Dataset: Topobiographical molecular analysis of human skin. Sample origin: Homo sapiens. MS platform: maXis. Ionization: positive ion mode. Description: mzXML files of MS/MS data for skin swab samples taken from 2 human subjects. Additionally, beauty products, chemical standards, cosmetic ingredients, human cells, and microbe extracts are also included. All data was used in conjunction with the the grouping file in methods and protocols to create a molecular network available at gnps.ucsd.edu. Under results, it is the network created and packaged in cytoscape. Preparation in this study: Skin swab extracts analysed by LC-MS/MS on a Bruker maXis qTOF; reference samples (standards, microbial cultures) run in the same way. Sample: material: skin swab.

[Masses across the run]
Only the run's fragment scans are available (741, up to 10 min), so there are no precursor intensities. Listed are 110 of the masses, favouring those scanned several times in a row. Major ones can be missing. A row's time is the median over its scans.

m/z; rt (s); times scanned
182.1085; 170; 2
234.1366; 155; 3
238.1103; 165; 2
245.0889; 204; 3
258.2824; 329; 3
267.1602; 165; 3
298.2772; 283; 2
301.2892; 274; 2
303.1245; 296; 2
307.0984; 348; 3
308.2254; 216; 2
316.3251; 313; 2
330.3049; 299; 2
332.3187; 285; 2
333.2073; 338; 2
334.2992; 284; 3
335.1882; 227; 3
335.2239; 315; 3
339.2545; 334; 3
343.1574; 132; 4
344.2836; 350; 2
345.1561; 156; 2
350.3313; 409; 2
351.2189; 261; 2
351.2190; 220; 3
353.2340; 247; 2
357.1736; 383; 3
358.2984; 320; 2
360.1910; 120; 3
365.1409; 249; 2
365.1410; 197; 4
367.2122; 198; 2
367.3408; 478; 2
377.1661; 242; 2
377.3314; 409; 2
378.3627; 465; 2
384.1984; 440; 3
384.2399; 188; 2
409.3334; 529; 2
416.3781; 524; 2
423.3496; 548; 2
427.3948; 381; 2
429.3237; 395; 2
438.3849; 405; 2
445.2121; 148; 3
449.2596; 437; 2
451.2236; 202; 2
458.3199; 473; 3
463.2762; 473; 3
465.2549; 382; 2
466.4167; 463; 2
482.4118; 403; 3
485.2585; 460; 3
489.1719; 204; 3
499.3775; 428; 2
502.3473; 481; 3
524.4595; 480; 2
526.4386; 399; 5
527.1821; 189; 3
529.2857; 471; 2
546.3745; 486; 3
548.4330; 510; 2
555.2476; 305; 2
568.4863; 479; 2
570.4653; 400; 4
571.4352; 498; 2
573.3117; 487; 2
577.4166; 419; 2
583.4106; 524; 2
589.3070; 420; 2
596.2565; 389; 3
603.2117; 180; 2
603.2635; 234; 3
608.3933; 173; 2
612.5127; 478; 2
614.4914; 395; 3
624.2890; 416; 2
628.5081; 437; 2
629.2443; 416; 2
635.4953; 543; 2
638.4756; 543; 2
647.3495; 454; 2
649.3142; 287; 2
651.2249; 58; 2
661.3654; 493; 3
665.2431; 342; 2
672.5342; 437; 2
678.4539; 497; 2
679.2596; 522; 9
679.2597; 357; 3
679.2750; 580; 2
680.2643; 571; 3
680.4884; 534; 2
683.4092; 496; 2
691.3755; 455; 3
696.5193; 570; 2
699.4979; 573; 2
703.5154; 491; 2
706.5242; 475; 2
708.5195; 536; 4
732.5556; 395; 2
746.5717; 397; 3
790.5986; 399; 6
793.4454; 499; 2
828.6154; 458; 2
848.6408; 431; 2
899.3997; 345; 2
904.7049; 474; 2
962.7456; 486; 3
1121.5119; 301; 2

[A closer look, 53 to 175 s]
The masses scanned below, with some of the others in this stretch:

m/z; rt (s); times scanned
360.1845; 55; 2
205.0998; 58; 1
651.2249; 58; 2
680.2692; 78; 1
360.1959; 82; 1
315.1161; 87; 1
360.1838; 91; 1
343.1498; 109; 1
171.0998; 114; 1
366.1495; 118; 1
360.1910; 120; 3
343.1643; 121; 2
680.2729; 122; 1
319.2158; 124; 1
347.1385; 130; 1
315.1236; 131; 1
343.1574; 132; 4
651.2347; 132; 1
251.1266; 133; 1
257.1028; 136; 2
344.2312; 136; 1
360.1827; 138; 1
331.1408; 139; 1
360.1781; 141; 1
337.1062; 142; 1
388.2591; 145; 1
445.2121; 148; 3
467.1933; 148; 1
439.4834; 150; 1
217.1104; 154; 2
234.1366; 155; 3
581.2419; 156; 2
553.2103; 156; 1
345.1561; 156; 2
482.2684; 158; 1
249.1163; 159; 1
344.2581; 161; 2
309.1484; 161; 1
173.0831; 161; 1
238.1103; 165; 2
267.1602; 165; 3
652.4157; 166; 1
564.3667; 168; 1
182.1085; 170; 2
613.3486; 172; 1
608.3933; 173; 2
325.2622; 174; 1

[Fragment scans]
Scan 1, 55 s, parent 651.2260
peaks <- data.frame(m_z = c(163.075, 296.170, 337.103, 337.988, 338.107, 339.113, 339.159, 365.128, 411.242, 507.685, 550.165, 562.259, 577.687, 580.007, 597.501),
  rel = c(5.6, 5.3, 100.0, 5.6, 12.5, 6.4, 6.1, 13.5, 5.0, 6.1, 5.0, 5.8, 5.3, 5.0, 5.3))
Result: Ion formula probably C36H36NaO10+. (p = 0.83).
Peaks:
  163.075 = C10H11O2+

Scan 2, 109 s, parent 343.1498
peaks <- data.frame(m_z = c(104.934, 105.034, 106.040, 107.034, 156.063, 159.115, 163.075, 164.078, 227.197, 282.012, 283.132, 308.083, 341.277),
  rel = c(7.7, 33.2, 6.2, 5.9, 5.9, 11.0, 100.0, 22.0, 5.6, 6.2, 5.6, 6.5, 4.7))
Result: Likely Di(propylene glycol) dibenzoate, CC(COCC(C)OC(=O)c1ccccc1)OC(=O)c1ccccc1 or a close isomer (C20H22O5, [M+H]+). (p = 0.82). Class: Benzene and substituted derivatives.
Structure candidates for C20H22O5 [M+H]+, most likely first:
  0.30 Di(propylene glycol) dibenzoate, CC(COCC(C)OC(=O)c1ccccc1)OC(=O)c1ccccc1
  0.11 2-(2-benzoyloxypropoxy)propyl benzoate, CC(COC(=O)c1ccccc1)OCC(C)OC(=O)c1ccccc1
  0.10 3-(3-benzoyloxypropoxy)propyl benzoate, O=C(OCCCOCCCOC(=O)c1ccccc1)c1ccccc1
  0.09 2-(1-benzoyloxypropan-2-yloxy)propyl benzoate, CC(COC(=O)c1ccccc1)OC(C)COC(=O)c1ccccc1
  0.40 not listed
Peaks:
  105.034 = C7H5O+
  107.034 = C3H7O4+
  159.115 = C12H15+
  163.075 = C10H11O2+
  283.132 = C18H19O3+ loss of C2H4O2

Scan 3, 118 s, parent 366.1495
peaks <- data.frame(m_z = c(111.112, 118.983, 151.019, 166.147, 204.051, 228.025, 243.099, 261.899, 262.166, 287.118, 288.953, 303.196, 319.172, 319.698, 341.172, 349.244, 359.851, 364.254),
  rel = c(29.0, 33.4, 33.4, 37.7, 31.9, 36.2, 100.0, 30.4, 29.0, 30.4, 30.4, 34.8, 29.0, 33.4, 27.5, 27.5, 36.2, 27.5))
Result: Ion formula probably C16H25NNaO7+. This ion alone may not settle the call.

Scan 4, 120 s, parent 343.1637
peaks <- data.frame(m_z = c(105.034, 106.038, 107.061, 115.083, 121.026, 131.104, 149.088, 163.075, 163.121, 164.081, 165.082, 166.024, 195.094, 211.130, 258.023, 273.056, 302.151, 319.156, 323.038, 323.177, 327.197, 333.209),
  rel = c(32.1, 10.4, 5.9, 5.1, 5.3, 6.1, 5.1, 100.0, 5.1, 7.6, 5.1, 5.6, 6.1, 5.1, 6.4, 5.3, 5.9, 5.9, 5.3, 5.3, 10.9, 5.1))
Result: Ion formula probably C19H23N2O4+. A better scan would help confirm this. (p = 0.72).
Peaks:
  105.034 = C7H5O+
  107.061 = C6H7N2+
  121.026 = C7H5O2+
  131.104 = C7H15O2+
  163.075 = C10H11O2+
  163.121 = C10H15N2+
  211.130 = C12H19O3+

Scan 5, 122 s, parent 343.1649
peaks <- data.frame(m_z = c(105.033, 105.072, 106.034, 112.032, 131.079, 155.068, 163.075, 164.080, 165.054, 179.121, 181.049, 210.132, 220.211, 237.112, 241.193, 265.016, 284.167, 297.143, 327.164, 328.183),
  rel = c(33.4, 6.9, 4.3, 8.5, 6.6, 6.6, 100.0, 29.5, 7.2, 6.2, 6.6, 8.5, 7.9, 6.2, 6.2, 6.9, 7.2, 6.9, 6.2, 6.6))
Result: Ion formula probably C19H23N2O4+. A better scan would help confirm this. (p = 0.75).
Peaks:
  105.033 = C7H5O+
  131.079 = C5H11N2O2+
  155.068 = C8H11O3+
  163.075 = C10H11O2+
  165.054 = C9H9O3+
  181.049 = C9H9O4+
  237.112 = C13H17O4+

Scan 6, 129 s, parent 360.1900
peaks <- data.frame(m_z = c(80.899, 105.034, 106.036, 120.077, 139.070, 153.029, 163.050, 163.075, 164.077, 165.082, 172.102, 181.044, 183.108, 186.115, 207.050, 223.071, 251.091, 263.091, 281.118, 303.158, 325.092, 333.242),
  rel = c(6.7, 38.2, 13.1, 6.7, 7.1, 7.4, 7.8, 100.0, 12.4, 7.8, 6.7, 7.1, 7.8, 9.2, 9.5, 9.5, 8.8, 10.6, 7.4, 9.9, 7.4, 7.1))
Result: Ion formula probably C19H26N3O4+. This ion alone may not settle the call. (p = 0.50).
Peaks:
  105.034 = C7H5O+
  120.077 = C3H10N3O2+
  139.070 = C3H11N2O4+
  153.029 = C6H5N2O3+
  163.050 = C8H7N2O2+
  163.075 = C10H11O2+
  223.071 = C10H11N2O4+
  281.118 = C18H17O3+
  303.158 = C18H23O4+ loss of CH3N3

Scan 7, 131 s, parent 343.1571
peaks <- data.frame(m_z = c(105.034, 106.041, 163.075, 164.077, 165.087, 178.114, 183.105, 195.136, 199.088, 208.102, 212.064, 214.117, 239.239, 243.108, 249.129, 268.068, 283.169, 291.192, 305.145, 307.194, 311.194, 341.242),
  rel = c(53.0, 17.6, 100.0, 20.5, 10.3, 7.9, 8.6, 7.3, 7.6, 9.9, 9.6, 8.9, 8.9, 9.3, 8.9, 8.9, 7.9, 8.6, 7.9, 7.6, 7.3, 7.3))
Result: Likely Di(propylene glycol) dibenzoate, CC(COCC(C)OC(=O)c1ccccc1)OC(=O)c1ccccc1 or a close isomer (C20H22O5, [M+H]+). (p = 0.75).
Structure candidates for C20H22O5 [M+H]+, most likely first:
  0.46 Di(propylene glycol) dibenzoate, CC(COCC(C)OC(=O)c1ccccc1)OC(=O)c1ccccc1
  0.08 3-(3-benzoyloxypropoxy)propyl benzoate, O=C(OCCCOCCCOC(=O)c1ccccc1)c1ccccc1
  0.07 2-(2-benzoyloxypropoxy)propyl benzoate, CC(COC(=O)c1ccccc1)OCC(C)OC(=O)c1ccccc1
  0.39 not listed
Peaks:
  105.034 = C7H5O+
  163.075 = C10H11O2+
  195.136 = C12H19O2+
  249.129 = C18H17O+ loss of C2H6O4

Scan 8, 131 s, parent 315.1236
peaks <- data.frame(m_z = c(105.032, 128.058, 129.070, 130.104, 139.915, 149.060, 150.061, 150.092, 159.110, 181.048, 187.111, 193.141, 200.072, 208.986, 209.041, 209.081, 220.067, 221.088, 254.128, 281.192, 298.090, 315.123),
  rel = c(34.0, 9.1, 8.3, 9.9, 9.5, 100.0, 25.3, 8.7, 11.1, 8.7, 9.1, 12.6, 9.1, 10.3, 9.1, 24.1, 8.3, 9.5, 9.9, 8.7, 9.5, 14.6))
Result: [M+H]+ of C18H18O5, probably Diethylene glycol dibenzoate, O=C(OCCOCCOC(=O)c1ccccc1)c1ccccc1. (p = 0.75).
Structure candidates for C18H18O5 [M+H]+, most likely first:
  0.75 Diethylene glycol dibenzoate, O=C(OCCOCCOC(=O)c1ccccc1)c1ccccc1
  0.25 not listed
Peaks:
  105.032 = C7H5O+ benzoyl
  129.070 = C10H9+
  149.060 = C9H9O2+
  181.048 = C9H9O4+
  187.111 = C13H15O+
  209.081 = C11H13O4+
  315.123 = precursor

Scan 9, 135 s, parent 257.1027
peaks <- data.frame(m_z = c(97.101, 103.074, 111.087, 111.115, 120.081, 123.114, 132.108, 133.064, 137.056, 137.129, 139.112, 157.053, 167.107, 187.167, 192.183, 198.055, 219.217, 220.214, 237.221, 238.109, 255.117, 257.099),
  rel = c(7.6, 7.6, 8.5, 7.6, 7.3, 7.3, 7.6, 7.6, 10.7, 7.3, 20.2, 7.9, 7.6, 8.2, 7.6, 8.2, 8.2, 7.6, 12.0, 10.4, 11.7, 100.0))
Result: Ion formula probably C11H14N4NaO2+. A better scan would help confirm this.

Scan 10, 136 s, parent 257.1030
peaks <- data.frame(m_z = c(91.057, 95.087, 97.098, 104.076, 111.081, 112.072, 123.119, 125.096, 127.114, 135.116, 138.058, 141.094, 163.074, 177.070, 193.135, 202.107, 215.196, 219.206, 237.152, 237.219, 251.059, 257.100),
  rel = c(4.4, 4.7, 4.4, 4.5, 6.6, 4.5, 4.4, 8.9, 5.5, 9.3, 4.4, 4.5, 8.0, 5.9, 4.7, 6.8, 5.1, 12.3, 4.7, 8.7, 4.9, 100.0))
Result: Ion formula probably C11H14N4NaO2+. A better scan would help confirm this.

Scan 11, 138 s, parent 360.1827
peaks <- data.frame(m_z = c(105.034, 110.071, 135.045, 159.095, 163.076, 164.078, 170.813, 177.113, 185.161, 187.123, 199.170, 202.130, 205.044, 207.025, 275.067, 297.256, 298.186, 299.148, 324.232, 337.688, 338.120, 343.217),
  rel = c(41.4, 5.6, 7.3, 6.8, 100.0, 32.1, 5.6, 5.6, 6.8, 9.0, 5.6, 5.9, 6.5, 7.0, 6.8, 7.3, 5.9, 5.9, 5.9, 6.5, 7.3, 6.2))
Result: Ion formula probably C20H26NO5+. (p = 0.60).
Peaks:
  105.034 = C7H5O+
  163.076 = C10H11O2+

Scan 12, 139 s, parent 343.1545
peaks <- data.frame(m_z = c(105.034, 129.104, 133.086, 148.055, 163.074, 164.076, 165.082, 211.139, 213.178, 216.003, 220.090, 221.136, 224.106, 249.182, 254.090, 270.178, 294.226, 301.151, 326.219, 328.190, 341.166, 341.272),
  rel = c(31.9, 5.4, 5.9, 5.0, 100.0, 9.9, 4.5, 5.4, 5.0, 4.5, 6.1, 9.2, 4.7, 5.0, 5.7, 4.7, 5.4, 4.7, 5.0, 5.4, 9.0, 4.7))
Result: Tentatively Di(propylene glycol) dibenzoate, CC(COCC(C)OC(=O)c1ccccc1)OC(=O)c1ccccc1 or a related isomer (C20H22O5, [M+H]+). A better scan would help confirm this. (p = 0.66).
Structure candidates for C20H22O5 [M+H]+, most likely first:
  0.42 Di(propylene glycol) dibenzoate, CC(COCC(C)OC(=O)c1ccccc1)OC(=O)c1ccccc1
  0.07 2-(2-benzoyloxypropoxy)propyl benzoate, CC(COC(=O)c1ccccc1)OCC(C)OC(=O)c1ccccc1
  0.06 3-(3-benzoyloxypropoxy)propyl benzoate, O=C(OCCCOCCCOC(=O)c1ccccc1)c1ccccc1
  0.45 not listed
Peaks:
  105.034 = C7H5O+
  163.074 = C10H11O2+

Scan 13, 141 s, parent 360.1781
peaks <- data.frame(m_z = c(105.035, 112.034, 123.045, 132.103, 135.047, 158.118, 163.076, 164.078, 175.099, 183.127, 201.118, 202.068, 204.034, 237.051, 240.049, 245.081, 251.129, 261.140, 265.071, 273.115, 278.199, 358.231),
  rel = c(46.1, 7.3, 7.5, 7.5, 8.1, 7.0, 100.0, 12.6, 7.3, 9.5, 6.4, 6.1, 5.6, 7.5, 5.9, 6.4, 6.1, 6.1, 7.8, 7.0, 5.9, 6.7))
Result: Ion formula probably C20H26NO5+. A better scan would help confirm this. (p = 0.85).
Peaks:
  105.035 = C7H5O+
  123.045 = C7H7O2+
  158.118 = C8H16NO2+
  163.076 = C10H11O2+
  202.068 = C8H12NO5+
  245.081 = C14H13O4+

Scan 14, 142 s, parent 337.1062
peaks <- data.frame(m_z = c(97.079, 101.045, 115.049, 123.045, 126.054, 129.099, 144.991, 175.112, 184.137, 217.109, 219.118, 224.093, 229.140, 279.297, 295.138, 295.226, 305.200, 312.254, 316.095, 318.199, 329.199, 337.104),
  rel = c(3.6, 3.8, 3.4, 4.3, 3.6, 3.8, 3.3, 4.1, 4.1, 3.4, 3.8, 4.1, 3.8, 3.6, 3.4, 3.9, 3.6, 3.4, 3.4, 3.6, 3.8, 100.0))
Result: Ion formula probably C18H18NaO5+. This ion alone may not settle the call.

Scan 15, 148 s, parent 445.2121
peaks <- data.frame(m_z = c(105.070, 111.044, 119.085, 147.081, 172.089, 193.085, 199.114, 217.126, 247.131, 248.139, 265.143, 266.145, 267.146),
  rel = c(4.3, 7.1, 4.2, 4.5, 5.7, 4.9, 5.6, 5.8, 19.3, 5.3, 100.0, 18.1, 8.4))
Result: Tentatively dihydrophaseic acid 4-O-glucoside, CC(C=CC1(O)C2(C)COC1(C)CC(OC1OC(CO)C(O)C(O)C1O)C2)=CC(=O)O or a related isomer (C21H32O10, [M+H]+). (p = 0.68). Class: Prenol lipids.
Peaks:
  105.070 = C8H9+
  111.044 = C6H7O2+
  119.085 = C9H11+
  147.081 = C10H11O+
  193.085 = C11H13O3+
  247.131 = C15H19O3+
  265.143 = C15H21O4+

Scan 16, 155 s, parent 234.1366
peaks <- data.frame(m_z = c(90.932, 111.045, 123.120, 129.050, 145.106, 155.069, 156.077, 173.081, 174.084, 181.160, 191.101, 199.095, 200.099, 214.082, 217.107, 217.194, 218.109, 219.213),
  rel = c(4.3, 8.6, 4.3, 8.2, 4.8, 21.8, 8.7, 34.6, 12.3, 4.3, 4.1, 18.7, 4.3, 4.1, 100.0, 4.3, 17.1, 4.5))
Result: [M+NH4]+ of C10H16O5; best candidate, uncertain: Lactone G (AA-DEG), O=C1CCCCC(=O)OCCOCCO1. (p = 0.62).
Structure candidates for C10H16O5 [M+NH4]+, most likely first:
  0.62 Lactone G (AA-DEG), O=C1CCCCC(=O)OCCOCCO1
  0.03 6-(2-ethenoxyethoxy)-6-oxohexanoic acid, C=COCCOC(=O)CCCCC(=O)O
  0.35 not listed
Peaks:
  111.045 = C6H7O2+
  155.069 = C8H11O3+
  173.081 = C8H13O4+ loss of C2H7NO
  199.095 = C10H15O4+ loss of H2O + NH3
  217.107 = C10H17O5+ loss of NH3

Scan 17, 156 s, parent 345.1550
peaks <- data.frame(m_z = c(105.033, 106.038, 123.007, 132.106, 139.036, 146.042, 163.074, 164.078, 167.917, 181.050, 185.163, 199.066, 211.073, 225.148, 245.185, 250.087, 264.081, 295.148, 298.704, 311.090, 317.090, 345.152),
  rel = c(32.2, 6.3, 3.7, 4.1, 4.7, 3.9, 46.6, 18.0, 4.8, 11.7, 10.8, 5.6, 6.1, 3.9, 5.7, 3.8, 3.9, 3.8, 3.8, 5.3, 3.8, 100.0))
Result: Ion formula probably C14H26NaO8+. This ion alone may not settle the call. (p = 0.56).
Peaks:
  105.033 = C7H5O+
  139.036 = C5H8NaO3+
  163.074 = C10H11O2+
  181.050 = C9H9O4+
  225.148 = C13H21O3+
  345.152 = precursor

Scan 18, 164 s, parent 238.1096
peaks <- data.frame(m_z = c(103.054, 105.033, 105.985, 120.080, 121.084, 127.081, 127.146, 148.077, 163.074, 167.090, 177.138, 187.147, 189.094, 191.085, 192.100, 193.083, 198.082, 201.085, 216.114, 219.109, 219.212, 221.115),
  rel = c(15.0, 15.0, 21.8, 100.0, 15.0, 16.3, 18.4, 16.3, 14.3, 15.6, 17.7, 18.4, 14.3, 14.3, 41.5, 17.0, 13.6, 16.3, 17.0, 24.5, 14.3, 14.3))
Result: Ion formula probably C12H16NO4+. Some main peaks are unassigned, so the spectrum may be mixed.

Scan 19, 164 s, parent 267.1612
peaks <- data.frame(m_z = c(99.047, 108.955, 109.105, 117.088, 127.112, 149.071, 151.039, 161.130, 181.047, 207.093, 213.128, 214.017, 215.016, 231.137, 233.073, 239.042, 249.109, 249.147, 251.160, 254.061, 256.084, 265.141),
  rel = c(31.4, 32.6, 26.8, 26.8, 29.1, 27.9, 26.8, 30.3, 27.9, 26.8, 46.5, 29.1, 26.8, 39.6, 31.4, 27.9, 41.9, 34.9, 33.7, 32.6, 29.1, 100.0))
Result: Ion formula probably C15H23O4+.

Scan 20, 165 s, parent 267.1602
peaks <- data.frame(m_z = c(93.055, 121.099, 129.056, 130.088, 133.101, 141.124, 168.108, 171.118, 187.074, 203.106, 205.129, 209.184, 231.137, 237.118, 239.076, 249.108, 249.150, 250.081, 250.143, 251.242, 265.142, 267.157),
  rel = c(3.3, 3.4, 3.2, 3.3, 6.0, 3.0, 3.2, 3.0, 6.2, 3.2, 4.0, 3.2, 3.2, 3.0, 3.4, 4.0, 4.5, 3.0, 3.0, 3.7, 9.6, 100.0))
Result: Ion formula probably C15H23O4+.

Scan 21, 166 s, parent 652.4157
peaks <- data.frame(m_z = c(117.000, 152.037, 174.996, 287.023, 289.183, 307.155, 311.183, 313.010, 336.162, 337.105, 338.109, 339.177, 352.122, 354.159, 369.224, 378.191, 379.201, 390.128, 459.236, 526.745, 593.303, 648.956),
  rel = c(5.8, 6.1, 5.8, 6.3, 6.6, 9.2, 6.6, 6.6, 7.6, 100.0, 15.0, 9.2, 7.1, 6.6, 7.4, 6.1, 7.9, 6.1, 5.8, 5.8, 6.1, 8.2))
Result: Ion formula probably C28H62NO15+. A better scan would help confirm this.

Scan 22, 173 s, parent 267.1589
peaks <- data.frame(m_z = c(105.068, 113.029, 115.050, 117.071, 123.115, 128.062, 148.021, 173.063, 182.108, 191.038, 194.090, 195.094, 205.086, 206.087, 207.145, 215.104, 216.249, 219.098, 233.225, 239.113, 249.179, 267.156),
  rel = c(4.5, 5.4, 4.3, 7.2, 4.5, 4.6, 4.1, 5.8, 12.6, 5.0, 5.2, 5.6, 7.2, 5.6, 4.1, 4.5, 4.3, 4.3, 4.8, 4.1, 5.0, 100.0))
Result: Ion formula probably C15H23O4+. A better scan would help confirm this.

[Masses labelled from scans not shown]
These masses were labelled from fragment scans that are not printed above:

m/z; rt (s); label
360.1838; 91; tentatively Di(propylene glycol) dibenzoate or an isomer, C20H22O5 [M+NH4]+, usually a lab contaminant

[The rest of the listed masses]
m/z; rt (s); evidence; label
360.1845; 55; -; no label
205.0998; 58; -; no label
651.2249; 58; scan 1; tentatively C36H36NaO10+
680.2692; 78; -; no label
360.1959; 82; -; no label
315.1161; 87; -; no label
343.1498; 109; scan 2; likely Di(propylene glycol) dibenzoate or an isomer, C20H22O5 [M+H]+, usually a lab contaminant
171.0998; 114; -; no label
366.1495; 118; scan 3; tentatively C16H25NNaO7+
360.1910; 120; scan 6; tentatively C19H26N3O4+
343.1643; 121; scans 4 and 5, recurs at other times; tentatively C19H23N2O4+ (perhaps background, or a peak's tail)
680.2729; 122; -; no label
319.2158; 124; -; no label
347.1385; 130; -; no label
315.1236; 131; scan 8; likely Diethylene glycol dibenzoate, C18H18O5 [M+H]+, usually a lab contaminant
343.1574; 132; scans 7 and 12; likely Di(propylene glycol) dibenzoate or an isomer, C20H22O5 [M+H]+, usually a lab contaminant
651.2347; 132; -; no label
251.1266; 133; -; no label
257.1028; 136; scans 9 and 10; tentatively C11H14N4NaO2+
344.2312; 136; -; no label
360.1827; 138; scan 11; tentatively C20H26NO5+
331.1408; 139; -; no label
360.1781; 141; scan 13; tentatively C20H26NO5+
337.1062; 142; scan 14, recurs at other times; tentatively C18H18NaO5+ (perhaps background, or a peak's tail)
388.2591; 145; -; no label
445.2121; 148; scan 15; tentatively dihydrophaseic acid 4-O-glucoside or an isomer, C21H32O10 [M+H]+
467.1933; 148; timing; probably [M+Na]+ of the molecule that gives 445.2121 (tentatively dihydrophaseic acid 4-O-glucoside or an isomer)
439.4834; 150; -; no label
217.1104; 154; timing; probably [M+H]+ of the molecule that gives 234.1366 (tentatively Lactone G (AA-DEG)), usually a lab contaminant
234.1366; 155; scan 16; tentatively Lactone G (AA-DEG), C10H16O5 [M+NH4]+, usually a lab contaminant
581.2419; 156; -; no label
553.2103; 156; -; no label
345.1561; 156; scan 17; tentatively C14H26NaO8+
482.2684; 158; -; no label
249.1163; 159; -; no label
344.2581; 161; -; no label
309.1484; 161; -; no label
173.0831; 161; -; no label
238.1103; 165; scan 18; tentatively C12H16NO4+ (the spectrum may be mixed)
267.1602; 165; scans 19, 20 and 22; tentatively C15H23O4+
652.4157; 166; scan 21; tentatively C28H62NO15+
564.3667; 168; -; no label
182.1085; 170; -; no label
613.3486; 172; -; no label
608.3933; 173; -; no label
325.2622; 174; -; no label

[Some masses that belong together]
- At 148 s, 2 masses probably come from one molecule, tentatively dihydrophaseic acid 4-O-glucoside or an isomer (C21H32O10): 445.2121 [M+H]+ and 467.1933 [M+Na]+.
- At 155 s, 2 masses probably come from one molecule, tentatively Lactone G (AA-DEG) (C10H16O5), usually a lab contaminant: 234.1366 [M+NH4]+ and 217.1104 [M+H]+.